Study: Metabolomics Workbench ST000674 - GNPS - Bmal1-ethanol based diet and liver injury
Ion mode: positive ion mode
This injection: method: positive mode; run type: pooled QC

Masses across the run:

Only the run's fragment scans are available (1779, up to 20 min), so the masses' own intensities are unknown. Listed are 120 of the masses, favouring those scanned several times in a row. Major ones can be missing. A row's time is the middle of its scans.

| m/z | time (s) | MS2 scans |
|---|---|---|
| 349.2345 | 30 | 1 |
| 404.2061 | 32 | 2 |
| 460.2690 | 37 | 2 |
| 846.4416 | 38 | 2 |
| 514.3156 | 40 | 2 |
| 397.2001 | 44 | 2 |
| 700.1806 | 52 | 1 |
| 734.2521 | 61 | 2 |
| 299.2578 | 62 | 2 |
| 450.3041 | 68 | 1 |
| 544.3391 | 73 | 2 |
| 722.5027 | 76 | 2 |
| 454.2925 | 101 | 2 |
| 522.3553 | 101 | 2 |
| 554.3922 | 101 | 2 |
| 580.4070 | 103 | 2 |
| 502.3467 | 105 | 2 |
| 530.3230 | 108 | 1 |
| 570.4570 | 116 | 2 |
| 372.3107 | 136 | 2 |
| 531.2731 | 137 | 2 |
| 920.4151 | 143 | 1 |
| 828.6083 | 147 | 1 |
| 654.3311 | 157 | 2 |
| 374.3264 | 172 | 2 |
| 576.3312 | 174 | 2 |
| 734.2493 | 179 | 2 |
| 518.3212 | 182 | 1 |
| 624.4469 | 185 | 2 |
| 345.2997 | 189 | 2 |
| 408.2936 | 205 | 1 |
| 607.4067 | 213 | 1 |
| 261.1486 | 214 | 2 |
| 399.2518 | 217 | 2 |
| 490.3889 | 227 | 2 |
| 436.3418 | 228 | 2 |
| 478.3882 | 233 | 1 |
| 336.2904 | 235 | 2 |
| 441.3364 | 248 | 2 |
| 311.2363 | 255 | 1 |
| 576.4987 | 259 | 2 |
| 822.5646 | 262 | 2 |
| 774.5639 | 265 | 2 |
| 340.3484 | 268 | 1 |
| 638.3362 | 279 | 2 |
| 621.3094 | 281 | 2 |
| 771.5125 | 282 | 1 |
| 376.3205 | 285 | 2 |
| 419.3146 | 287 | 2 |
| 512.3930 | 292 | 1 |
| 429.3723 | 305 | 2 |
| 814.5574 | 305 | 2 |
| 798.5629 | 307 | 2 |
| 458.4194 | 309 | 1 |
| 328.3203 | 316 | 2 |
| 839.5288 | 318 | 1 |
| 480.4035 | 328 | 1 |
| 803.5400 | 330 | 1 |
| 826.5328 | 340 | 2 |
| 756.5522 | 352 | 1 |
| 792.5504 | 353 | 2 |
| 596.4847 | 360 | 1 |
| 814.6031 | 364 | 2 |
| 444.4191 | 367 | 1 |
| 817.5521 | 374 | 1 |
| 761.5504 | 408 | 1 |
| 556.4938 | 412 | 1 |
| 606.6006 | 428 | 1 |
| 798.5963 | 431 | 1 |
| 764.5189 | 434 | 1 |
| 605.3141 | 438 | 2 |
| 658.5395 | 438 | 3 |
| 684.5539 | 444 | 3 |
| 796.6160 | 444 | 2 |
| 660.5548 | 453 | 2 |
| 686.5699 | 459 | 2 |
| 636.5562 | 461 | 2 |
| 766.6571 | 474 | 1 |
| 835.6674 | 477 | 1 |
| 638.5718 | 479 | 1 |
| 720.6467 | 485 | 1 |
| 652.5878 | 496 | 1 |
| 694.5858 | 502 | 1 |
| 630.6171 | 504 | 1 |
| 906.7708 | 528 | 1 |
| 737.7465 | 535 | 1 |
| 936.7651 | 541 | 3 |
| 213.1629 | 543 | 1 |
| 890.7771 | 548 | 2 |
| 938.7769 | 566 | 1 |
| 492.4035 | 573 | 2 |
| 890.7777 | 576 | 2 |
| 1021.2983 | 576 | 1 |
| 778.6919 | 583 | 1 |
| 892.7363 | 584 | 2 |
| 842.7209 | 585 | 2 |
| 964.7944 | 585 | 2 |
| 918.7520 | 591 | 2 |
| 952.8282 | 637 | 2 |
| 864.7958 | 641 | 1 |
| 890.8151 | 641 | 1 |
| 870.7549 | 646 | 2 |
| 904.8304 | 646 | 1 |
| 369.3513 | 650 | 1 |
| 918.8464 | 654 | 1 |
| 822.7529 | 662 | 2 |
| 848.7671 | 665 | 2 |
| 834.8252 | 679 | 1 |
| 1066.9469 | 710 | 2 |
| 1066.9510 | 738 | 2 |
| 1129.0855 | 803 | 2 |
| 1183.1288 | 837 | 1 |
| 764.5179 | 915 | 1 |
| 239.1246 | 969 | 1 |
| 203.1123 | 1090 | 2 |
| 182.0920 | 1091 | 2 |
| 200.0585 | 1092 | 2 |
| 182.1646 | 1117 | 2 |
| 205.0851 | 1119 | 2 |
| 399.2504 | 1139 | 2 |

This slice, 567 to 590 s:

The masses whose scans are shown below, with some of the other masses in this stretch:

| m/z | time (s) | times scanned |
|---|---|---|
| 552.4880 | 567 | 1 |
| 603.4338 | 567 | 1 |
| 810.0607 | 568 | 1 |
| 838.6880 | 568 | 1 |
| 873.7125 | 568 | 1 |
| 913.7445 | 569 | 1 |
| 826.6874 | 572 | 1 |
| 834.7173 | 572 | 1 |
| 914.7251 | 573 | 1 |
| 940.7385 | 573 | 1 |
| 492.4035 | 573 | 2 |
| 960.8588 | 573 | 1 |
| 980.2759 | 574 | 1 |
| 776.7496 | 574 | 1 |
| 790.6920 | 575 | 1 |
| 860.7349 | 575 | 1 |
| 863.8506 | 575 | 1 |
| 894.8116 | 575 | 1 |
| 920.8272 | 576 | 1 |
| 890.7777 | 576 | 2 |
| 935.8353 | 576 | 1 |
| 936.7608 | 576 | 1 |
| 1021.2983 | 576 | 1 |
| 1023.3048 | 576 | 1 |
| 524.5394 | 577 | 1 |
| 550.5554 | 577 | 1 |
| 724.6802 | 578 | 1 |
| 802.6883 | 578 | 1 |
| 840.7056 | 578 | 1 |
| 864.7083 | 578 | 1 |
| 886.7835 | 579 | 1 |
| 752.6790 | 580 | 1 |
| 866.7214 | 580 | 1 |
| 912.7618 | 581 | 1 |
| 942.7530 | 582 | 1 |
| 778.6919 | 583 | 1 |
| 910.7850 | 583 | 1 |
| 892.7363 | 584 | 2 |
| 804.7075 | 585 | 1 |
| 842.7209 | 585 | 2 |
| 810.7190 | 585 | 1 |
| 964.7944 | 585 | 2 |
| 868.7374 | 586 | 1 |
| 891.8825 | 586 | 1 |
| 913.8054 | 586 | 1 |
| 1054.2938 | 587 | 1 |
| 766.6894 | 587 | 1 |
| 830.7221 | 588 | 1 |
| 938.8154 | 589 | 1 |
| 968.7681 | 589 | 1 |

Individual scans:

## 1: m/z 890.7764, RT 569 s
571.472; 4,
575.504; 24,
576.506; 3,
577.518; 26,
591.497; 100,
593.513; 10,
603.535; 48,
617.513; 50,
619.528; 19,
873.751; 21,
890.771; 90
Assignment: [M+NH4]+ of TG 52:3;O, C55H100O7; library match, given at the level the spectrum supports.
Peak formulas, by exact mass: 577.518: C37H69O4+; 591.497: C37H67O5+; 593.513: C37H69O5+; 603.535: C39H71O4+; 617.513: C39H69O5+

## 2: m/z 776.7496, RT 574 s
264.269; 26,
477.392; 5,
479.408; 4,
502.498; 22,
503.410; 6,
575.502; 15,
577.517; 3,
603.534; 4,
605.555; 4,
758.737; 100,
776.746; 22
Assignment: Tentatively CCCCCCCCCCCCCC=CC(O)C(COC(=O)CCCCCCCCCCCCCCC)NC(=O)CCCCCCCCCCCCCCC or a related isomer (C50H97NO4, [M+H]+).
Peak formulas, by exact mass: 264.269: C18H34N+; 479.408: C30H55O4+; 502.498: C34H64NO+; 605.555: C39H73O4+; 758.737: C50H96NO3+; 776.746: C50H98NO4+ precursor

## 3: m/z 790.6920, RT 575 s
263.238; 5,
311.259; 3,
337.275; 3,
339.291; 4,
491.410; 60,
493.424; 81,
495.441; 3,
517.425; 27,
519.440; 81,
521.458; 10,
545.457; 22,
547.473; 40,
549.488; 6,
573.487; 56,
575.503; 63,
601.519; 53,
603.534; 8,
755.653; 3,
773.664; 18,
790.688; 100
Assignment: triacylglycerol; TG 46:3; C49H88O6; [M+NH4]+.
Peak formulas, by exact mass: 263.238: C18H31O+; 339.291: C21H39O3+; 491.410: C31H55O4+; 493.424: C31H57O4+; 517.425: C33H57O4+; 519.440: C33H59O4+; 521.458: C33H61O4+; 545.457: C35H61O4+; 547.473: C35H63O4+; 549.488: C35H65O4+; 573.487: C37H65O4+; 575.503: C37H67O4+; 601.519: C39H69O4+; 603.534: C39H71O4+; 773.664: C49H89O6+; 790.688: C49H92NO6+ precursor

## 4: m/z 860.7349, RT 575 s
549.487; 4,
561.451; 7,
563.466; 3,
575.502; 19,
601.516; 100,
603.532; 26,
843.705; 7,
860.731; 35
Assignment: Tentative composition C53H98NO7+.
Peak formulas, by exact mass: 561.451: C35H61O5+; 575.502: C37H67O4+; 601.516: C39H69O4+; 603.532: C39H71O4+; 843.705: C53H95O7+; 860.731: C53H98NO7+ precursor

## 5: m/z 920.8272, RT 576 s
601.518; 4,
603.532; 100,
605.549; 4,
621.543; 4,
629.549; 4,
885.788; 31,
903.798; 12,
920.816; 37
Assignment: Tentative composition C57H110NO7+.
Peak formulas, by exact mass: 603.532: C39H71O4+; 605.549: C39H73O4+; 885.788: C57H105O6+; 903.798: C57H107O7+

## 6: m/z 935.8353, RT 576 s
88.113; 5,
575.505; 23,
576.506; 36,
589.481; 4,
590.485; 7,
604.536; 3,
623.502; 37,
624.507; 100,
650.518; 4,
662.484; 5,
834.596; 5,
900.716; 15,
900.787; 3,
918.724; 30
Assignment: Tentative composition C57H111N2O7+. This ion alone may not settle the call.
Peak formulas, by exact mass: 88.113: C5H14N+; 575.505: C37H67O4+; 589.481: C32H65N2O7+; 623.502: C36H67N2O6+; 624.507: C36H68N2O6+•

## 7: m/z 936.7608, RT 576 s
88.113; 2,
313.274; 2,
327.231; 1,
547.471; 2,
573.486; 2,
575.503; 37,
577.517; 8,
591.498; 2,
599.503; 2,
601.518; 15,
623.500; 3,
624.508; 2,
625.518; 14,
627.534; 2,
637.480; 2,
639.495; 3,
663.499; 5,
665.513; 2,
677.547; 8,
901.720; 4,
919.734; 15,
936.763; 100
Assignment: Tentative composition C59H102NO7+.
Peak formulas, by exact mass: 313.274: C19H37O3+; 547.471: C35H63O4+; 573.486: C37H65O4+; 575.503: C37H67O4+; 577.517: C37H69O4+; 591.498: C37H67O5+; 599.503: C39H67O4+; 601.518: C39H69O4+; 625.518: C41H69O4+; 627.534: C41H71O4+; 637.480: C41H65O5+; 639.495: C41H67O5+; 663.499: C43H67O5+; 665.513: C43H69O5+; 677.547: C45H73O4+; 919.734: C59H99O7+; 936.763: C59H102NO7+ precursor

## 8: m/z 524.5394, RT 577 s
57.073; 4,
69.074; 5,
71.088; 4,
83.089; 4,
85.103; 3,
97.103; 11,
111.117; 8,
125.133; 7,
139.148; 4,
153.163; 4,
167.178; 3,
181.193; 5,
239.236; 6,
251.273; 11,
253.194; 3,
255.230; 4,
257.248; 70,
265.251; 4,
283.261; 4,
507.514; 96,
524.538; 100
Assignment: Ion formula C34H70NO2+; adduct and structure open.
Peak formulas, by exact mass: 111.117: C8H15+; 125.133: C9H17+; 139.148: C10H19+; 239.236: C16H31O+; 251.273: C18H35+; 257.248: C16H33O2+; 507.514: C34H67O2+; 524.538: C34H70NO2+ precursor

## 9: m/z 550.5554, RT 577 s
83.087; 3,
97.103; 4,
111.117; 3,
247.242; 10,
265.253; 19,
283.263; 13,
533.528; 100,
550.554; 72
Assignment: Ion formula C36H72NO2+; adduct and structure open.
Peak formulas, by exact mass: 247.242: C18H31+; 265.253: C18H33O+; 283.263: C18H35O2+; 533.528: C36H69O2+; 550.554: C36H72NO2+ precursor

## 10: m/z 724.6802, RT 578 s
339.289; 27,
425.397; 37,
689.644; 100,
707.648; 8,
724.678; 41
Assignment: Ion C45H90NO5+, likely [M+NH4]+ of C45H86O5; structure open.
Peak formulas, by exact mass: 339.289: C21H39O3+; 425.397: C27H53O3+; 689.644: C45H85O4+; 724.678: C45H90NO5+ precursor

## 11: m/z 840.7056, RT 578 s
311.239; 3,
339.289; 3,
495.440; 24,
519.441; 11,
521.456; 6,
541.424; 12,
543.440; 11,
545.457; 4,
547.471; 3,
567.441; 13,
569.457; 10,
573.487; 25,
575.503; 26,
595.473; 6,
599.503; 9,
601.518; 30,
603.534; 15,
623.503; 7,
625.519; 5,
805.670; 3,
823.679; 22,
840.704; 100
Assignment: Lipid: TG 50:6 (C53H90O6, [M+NH4]+).
Peak formulas, by exact mass: 311.239: C22H31O+; 339.289: C21H39O3+; 495.440: C31H59O4+; 519.441: C33H59O4+; 521.456: C33H61O4+; 541.424: C35H57O4+; 543.440: C35H59O4+; 545.457: C35H61O4+; 547.471: C35H63O4+; 567.441: C37H59O4+; 569.457: C37H61O4+; 573.487: C37H65O4+; 575.503: C37H67O4+; 595.473: C39H63O4+; 599.503: C39H67O4+; 601.518: C39H69O4+; 603.534: C39H71O4+; 623.503: C41H67O4+; 625.519: C41H69O4+; 805.670: C53H89O5+; 823.679: C53H91O6+; 840.704: C53H94NO6+ precursor

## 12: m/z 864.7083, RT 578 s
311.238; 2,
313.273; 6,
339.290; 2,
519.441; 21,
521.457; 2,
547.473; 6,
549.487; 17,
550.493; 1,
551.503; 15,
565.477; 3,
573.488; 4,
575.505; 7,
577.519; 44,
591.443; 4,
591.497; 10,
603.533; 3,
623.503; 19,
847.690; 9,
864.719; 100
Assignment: [M+NH4]+ of TG 52:8, C55H90O6 (rule-based lipid annotation).
Peak formulas, by exact mass: 311.238: C22H31O+; 313.273: C19H37O3+; 339.290: C21H39O3+; 519.441: C33H59O4+; 547.473: C35H63O4+; 549.487: C35H65O4+; 551.503: C35H67O4+; 573.488: C37H65O4+; 575.505: C37H67O4+; 577.519: C37H69O4+; 591.443: C39H59O4+; 591.497: C37H67O5+; 603.533: C39H71O4+; 623.503: C41H67O4+; 864.719: C55H94NO6+ precursor

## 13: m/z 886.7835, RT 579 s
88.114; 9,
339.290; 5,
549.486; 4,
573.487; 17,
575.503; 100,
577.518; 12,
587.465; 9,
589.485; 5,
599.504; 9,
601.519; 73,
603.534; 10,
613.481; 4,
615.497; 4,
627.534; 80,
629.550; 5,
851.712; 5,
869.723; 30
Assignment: [M+NH4]+ of TG 53:4, C56H100O6 (rule-based lipid annotation).
Peak formulas, by exact mass: 339.290: C21H39O3+; 573.487: C37H65O4+; 575.503: C37H67O4+; 577.518: C37H69O4+; 587.465: C37H63O5+; 589.485: C37H65O5+; 599.504: C39H67O4+; 601.519: C39H69O4+; 603.534: C39H71O4+; 615.497: C39H67O5+; 627.534: C41H71O4+; 629.550: C41H73O4+

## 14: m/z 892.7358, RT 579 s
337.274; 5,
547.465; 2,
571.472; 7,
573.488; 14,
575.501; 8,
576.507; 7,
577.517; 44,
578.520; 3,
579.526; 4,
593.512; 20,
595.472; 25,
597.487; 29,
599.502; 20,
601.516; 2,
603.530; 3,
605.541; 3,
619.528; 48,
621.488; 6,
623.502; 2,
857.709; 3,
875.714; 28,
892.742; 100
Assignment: Level 3: TG 54:8 | C57H94O6 | [M+NH4]+.
Peak formulas, by exact mass: 337.274: C21H37O3+; 571.472: C37H63O4+; 573.488: C37H65O4+; 575.501: C37H67O4+; 577.517: C37H69O4+; 593.512: C37H69O5+; 595.472: C39H63O4+; 597.487: C39H65O4+; 599.502: C39H67O4+; 619.528: C39H71O5+; 621.488: C41H65O4+; 623.502: C41H67O4+; 857.709: C57H93O5+; 875.714: C57H95O6+; 892.742: C57H98NO6+ precursor

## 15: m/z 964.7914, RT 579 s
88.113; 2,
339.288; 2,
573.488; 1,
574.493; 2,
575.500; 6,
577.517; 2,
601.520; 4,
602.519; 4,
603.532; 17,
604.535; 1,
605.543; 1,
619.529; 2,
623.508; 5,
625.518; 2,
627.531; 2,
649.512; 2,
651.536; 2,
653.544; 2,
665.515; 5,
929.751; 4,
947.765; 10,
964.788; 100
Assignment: Mass differences fit NH3 to 947.765. By mass alone: 88.113 C5H14N+.

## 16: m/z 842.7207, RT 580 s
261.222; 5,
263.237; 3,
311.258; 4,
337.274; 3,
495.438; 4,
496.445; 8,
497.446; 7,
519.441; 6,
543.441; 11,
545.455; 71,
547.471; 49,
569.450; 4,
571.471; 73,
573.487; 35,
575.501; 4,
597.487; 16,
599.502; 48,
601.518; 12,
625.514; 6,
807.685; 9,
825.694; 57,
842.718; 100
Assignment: Lipid: TG 50:5 (C53H92O6, [M+NH4]+).
Peak formulas, by exact mass: 261.222: C18H29O+; 263.237: C18H31O+; 311.258: C19H35O3+; 337.274: C21H37O3+; 519.441: C33H59O4+; 543.441: C35H59O4+; 545.455: C35H61O4+; 547.471: C35H63O4+; 571.471: C37H63O4+; 573.487: C37H65O4+; 575.501: C37H67O4+; 597.487: C39H65O4+; 599.502: C39H67O4+; 601.518: C39H69O4+; 807.685: C53H91O5+; 825.694: C53H93O6+; 842.718: C53H96NO6+ precursor

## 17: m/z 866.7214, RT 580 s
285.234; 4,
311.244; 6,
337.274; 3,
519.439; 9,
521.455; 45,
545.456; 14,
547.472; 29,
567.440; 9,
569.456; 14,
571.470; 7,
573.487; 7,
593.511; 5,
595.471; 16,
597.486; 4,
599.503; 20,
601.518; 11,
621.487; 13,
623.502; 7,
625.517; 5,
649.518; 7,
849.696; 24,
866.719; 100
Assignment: [M+NH4]+ of TG 52:7, C55H92O6 (rule-based lipid annotation).
Peak formulas, by exact mass: 337.274: C21H37O3+; 519.439: C33H59O4+; 521.455: C33H61O4+; 545.456: C35H61O4+; 547.472: C35H63O4+; 567.440: C37H59O4+; 569.456: C37H61O4+; 571.470: C37H63O4+; 573.487: C37H65O4+; 593.511: C37H69O5+; 595.471: C39H63O4+; 597.486: C39H65O4+; 599.503: C39H67O4+; 601.518: C39H69O4+; 621.487: C41H65O4+; 623.502: C41H67O4+; 625.517: C41H69O4+; 649.518: C43H69O4+; 849.696: C55H93O6+; 866.719: C55H96NO6+ precursor

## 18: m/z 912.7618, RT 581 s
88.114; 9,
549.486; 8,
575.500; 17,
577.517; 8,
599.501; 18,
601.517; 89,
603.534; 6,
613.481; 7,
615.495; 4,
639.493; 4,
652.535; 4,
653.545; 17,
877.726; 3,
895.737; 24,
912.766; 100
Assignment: Tentative composition C57H102NO7+.
Peak formulas, by exact mass: 549.486: C35H65O4+; 577.517: C37H69O4+; 599.501: C39H67O4+; 601.517: C39H69O4+; 603.534: C39H71O4+; 613.481: C39H65O5+; 895.737: C57H99O7+; 912.766: C57H102NO7+ precursor

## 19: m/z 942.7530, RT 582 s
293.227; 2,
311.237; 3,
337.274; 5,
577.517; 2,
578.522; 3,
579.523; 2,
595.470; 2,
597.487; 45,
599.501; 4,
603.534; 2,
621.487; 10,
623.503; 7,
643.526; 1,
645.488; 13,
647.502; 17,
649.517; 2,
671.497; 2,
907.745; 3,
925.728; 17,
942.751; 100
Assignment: Lipid: TG 58:11 (C61H96O6, [M+NH4]+).
Peak formulas, by exact mass: 311.237: C22H31O+; 337.274: C21H37O3+; 577.517: C37H69O4+; 597.487: C39H65O4+; 599.501: C39H67O4+; 603.534: C39H71O4+; 621.487: C41H65O4+; 623.503: C41H67O4+; 645.488: C43H65O4+; 647.502: C43H67O4+; 925.728: C61H97O6+; 942.751: C61H100NO6+ precursor

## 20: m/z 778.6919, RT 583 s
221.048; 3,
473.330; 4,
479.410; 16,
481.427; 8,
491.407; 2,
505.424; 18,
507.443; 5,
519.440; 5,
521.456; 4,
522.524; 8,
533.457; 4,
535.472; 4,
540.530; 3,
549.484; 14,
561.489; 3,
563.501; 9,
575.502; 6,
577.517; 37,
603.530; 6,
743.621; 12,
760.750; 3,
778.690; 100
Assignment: Ion formula C48H92NO6+; adduct and structure open.
Peak formulas, by exact mass: 479.410: C30H55O4+; 481.427: C30H57O4+; 491.407: C31H55O4+; 505.424: C32H57O4+; 507.443: C32H59O4+; 519.440: C33H59O4+; 521.456: C33H61O4+; 522.524: C34H68NO2+; 533.457: C34H61O4+; 535.472: C34H63O4+; 561.489: C36H65O4+; 563.501: C36H67O4+; 575.502: C37H67O4+; 577.517: C37H69O4+; 778.690: C48H92NO6+ precursor

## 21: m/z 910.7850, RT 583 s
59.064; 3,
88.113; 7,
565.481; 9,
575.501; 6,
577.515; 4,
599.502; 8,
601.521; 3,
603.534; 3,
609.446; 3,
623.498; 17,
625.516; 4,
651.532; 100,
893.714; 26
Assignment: Lipid: TG 55:6 (C58H100O6, [M+NH4]+).
Peak formulas, by exact mass: 88.113: C5H14N+; 565.481: C35H65O5+; 599.502: C39H67O4+; 651.532: C43H71O4+

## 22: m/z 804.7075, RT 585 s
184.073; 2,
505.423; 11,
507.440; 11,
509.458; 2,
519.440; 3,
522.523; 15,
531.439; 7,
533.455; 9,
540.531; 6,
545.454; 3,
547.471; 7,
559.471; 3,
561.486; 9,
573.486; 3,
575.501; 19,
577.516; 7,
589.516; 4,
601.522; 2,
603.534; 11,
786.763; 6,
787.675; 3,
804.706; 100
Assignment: Ion formula C50H94NO6+; adduct and structure open. Likely class: Glycerolipids.
Peak formulas, by exact mass: 507.440: C32H59O4+; 509.458: C32H61O4+; 519.440: C33H59O4+; 522.523: C34H68NO2+; 531.439: C34H59O4+; 533.455: C34H61O4+; 540.531: C38H68O+•; 545.454: C35H61O4+; 547.471: C35H63O4+; 559.471: C36H63O4+; 561.486: C36H65O4+; 573.486: C37H65O4+; 575.501: C37H67O4+; 589.516: C38H69O4+; 601.522: C39H69O4+; 603.534: C39H71O4+; 804.706: C50H94NO6+ precursor

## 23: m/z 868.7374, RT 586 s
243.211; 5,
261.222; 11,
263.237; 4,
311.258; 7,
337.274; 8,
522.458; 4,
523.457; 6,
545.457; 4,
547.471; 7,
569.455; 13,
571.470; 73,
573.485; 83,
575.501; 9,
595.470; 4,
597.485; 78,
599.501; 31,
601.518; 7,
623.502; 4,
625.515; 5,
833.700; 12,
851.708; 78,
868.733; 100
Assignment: Level 3: TG 52:6 | C55H94O6 | [M+NH4]+.
Peak formulas, by exact mass: 243.211: C18H27+; 261.222: C18H29O+; 263.237: C18H31O+; 311.258: C19H35O3+; 337.274: C21H37O3+; 545.457: C35H61O4+; 547.471: C35H63O4+; 569.455: C37H61O4+; 571.470: C37H63O4+; 573.485: C37H65O4+; 575.501: C37H67O4+; 595.470: C39H63O4+; 597.485: C39H65O4+; 599.501: C39H67O4+; 601.518: C39H69O4+; 623.502: C41H67O4+; 833.700: C55H93O5+; 851.708: C55H95O6+; 868.733: C55H98NO6+ precursor

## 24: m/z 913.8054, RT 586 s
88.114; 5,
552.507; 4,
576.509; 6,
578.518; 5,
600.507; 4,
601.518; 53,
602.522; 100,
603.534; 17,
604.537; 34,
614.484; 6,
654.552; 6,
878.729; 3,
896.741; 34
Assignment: Tentative composition C58H106NO6+. The selected precursor is its M+1 isotope peak.

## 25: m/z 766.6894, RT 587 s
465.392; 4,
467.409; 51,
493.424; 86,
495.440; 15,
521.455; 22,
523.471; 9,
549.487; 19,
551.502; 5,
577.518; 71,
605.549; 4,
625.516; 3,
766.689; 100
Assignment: Level 3: TG 44:1 | C47H88O6 | [M+NH4]+.
Peak formulas, by exact mass: 465.392: C29H53O4+; 467.409: C29H55O4+; 493.424: C31H57O4+; 495.440: C31H59O4+; 521.455: C33H61O4+; 523.471: C33H63O4+; 549.487: C35H65O4+; 551.502: C35H67O4+; 577.518: C37H69O4+; 605.549: C39H73O4+; 766.689: C47H92NO6+ precursor

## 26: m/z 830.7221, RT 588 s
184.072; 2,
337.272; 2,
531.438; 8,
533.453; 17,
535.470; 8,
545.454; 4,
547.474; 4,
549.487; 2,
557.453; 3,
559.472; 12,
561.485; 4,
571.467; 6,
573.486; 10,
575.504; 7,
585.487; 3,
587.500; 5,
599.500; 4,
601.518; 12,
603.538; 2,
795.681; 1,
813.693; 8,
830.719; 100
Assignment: Lipid: TG 49:4 (C52H92O6, [M+NH4]+).
Peak formulas, by exact mass: 535.470: C34H63O4+; 545.454: C35H61O4+; 547.474: C35H63O4+; 549.487: C35H65O4+; 559.472: C36H63O4+; 561.485: C36H65O4+; 573.486: C37H65O4+; 575.504: C37H67O4+; 585.487: C38H65O4+; 601.518: C39H69O4+; 603.538: C39H71O4+; 813.693: C52H93O6+; 830.719: C52H96NO6+ precursor

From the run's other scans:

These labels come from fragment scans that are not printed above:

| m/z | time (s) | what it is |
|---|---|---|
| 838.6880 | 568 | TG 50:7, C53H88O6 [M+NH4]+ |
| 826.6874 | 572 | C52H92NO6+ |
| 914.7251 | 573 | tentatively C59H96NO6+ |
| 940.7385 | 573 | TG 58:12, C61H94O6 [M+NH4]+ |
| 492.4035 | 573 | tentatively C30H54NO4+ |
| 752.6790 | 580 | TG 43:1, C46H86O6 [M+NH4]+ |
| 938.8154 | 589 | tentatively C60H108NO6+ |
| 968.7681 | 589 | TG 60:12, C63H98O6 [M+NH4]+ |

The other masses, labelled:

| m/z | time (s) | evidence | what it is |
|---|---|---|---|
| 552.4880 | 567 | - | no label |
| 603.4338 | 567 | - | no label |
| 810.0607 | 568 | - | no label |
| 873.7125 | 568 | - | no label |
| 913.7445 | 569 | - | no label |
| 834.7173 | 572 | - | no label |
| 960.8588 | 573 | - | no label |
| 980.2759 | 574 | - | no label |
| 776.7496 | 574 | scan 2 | tentatively CCCCCCCCCCCCCC=CC(O)C(COC(=O)CCCCCCCCCCCCCCC)NC(=O)CCCCCCCCCCCCCCC or an isomer, C50H97NO4 [M+H]+ |
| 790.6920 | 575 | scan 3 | TG 46:3, C49H88O6 [M+NH4]+ |
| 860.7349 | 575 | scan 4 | tentatively C53H98NO7+ |
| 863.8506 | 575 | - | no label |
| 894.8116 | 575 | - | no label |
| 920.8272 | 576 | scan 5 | tentatively C57H110NO7+ |
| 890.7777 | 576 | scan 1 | putatively TG 52:3;O, C55H100O7 [M+NH4]+ |
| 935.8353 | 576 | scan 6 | tentatively C57H111N2O7+ |
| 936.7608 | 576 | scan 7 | tentatively C59H102NO7+ |
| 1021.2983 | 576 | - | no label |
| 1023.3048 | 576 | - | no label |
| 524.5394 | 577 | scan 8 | C34H70NO2+ |
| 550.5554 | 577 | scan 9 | C36H72NO2+ |
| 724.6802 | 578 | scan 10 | probably C45H86O5 [M+NH4]+ |
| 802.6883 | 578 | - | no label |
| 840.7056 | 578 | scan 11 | TG 50:6, C53H90O6 [M+NH4]+ |
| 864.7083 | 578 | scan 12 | TG 52:8, C55H90O6 [M+NH4]+ |
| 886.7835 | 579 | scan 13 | TG 53:4, C56H100O6 [M+NH4]+ |
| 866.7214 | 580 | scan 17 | TG 52:7, C55H92O6 [M+NH4]+ |
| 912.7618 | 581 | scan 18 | tentatively C57H102NO7+ |
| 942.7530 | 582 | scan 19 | TG 58:11, C61H96O6 [M+NH4]+ |
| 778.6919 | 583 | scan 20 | C48H92NO6+ |
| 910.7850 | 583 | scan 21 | TG 55:6, C58H100O6 [M+NH4]+ |
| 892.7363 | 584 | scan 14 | TG 54:8, C57H94O6 [M+NH4]+ |
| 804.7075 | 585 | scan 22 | C50H94NO6+ |
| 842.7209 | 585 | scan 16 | TG 50:5, C53H92O6 [M+NH4]+ |
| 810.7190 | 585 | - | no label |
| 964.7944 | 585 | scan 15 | no label |
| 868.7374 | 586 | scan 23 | TG 52:6, C55H94O6 [M+NH4]+ |
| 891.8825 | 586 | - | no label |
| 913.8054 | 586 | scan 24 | perhaps an isotope peak of C58H106NO6+ |
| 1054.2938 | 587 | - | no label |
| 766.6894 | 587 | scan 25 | TG 44:1, C47H88O6 [M+NH4]+ |
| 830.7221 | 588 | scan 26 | TG 49:4, C52H92O6 [M+NH4]+ |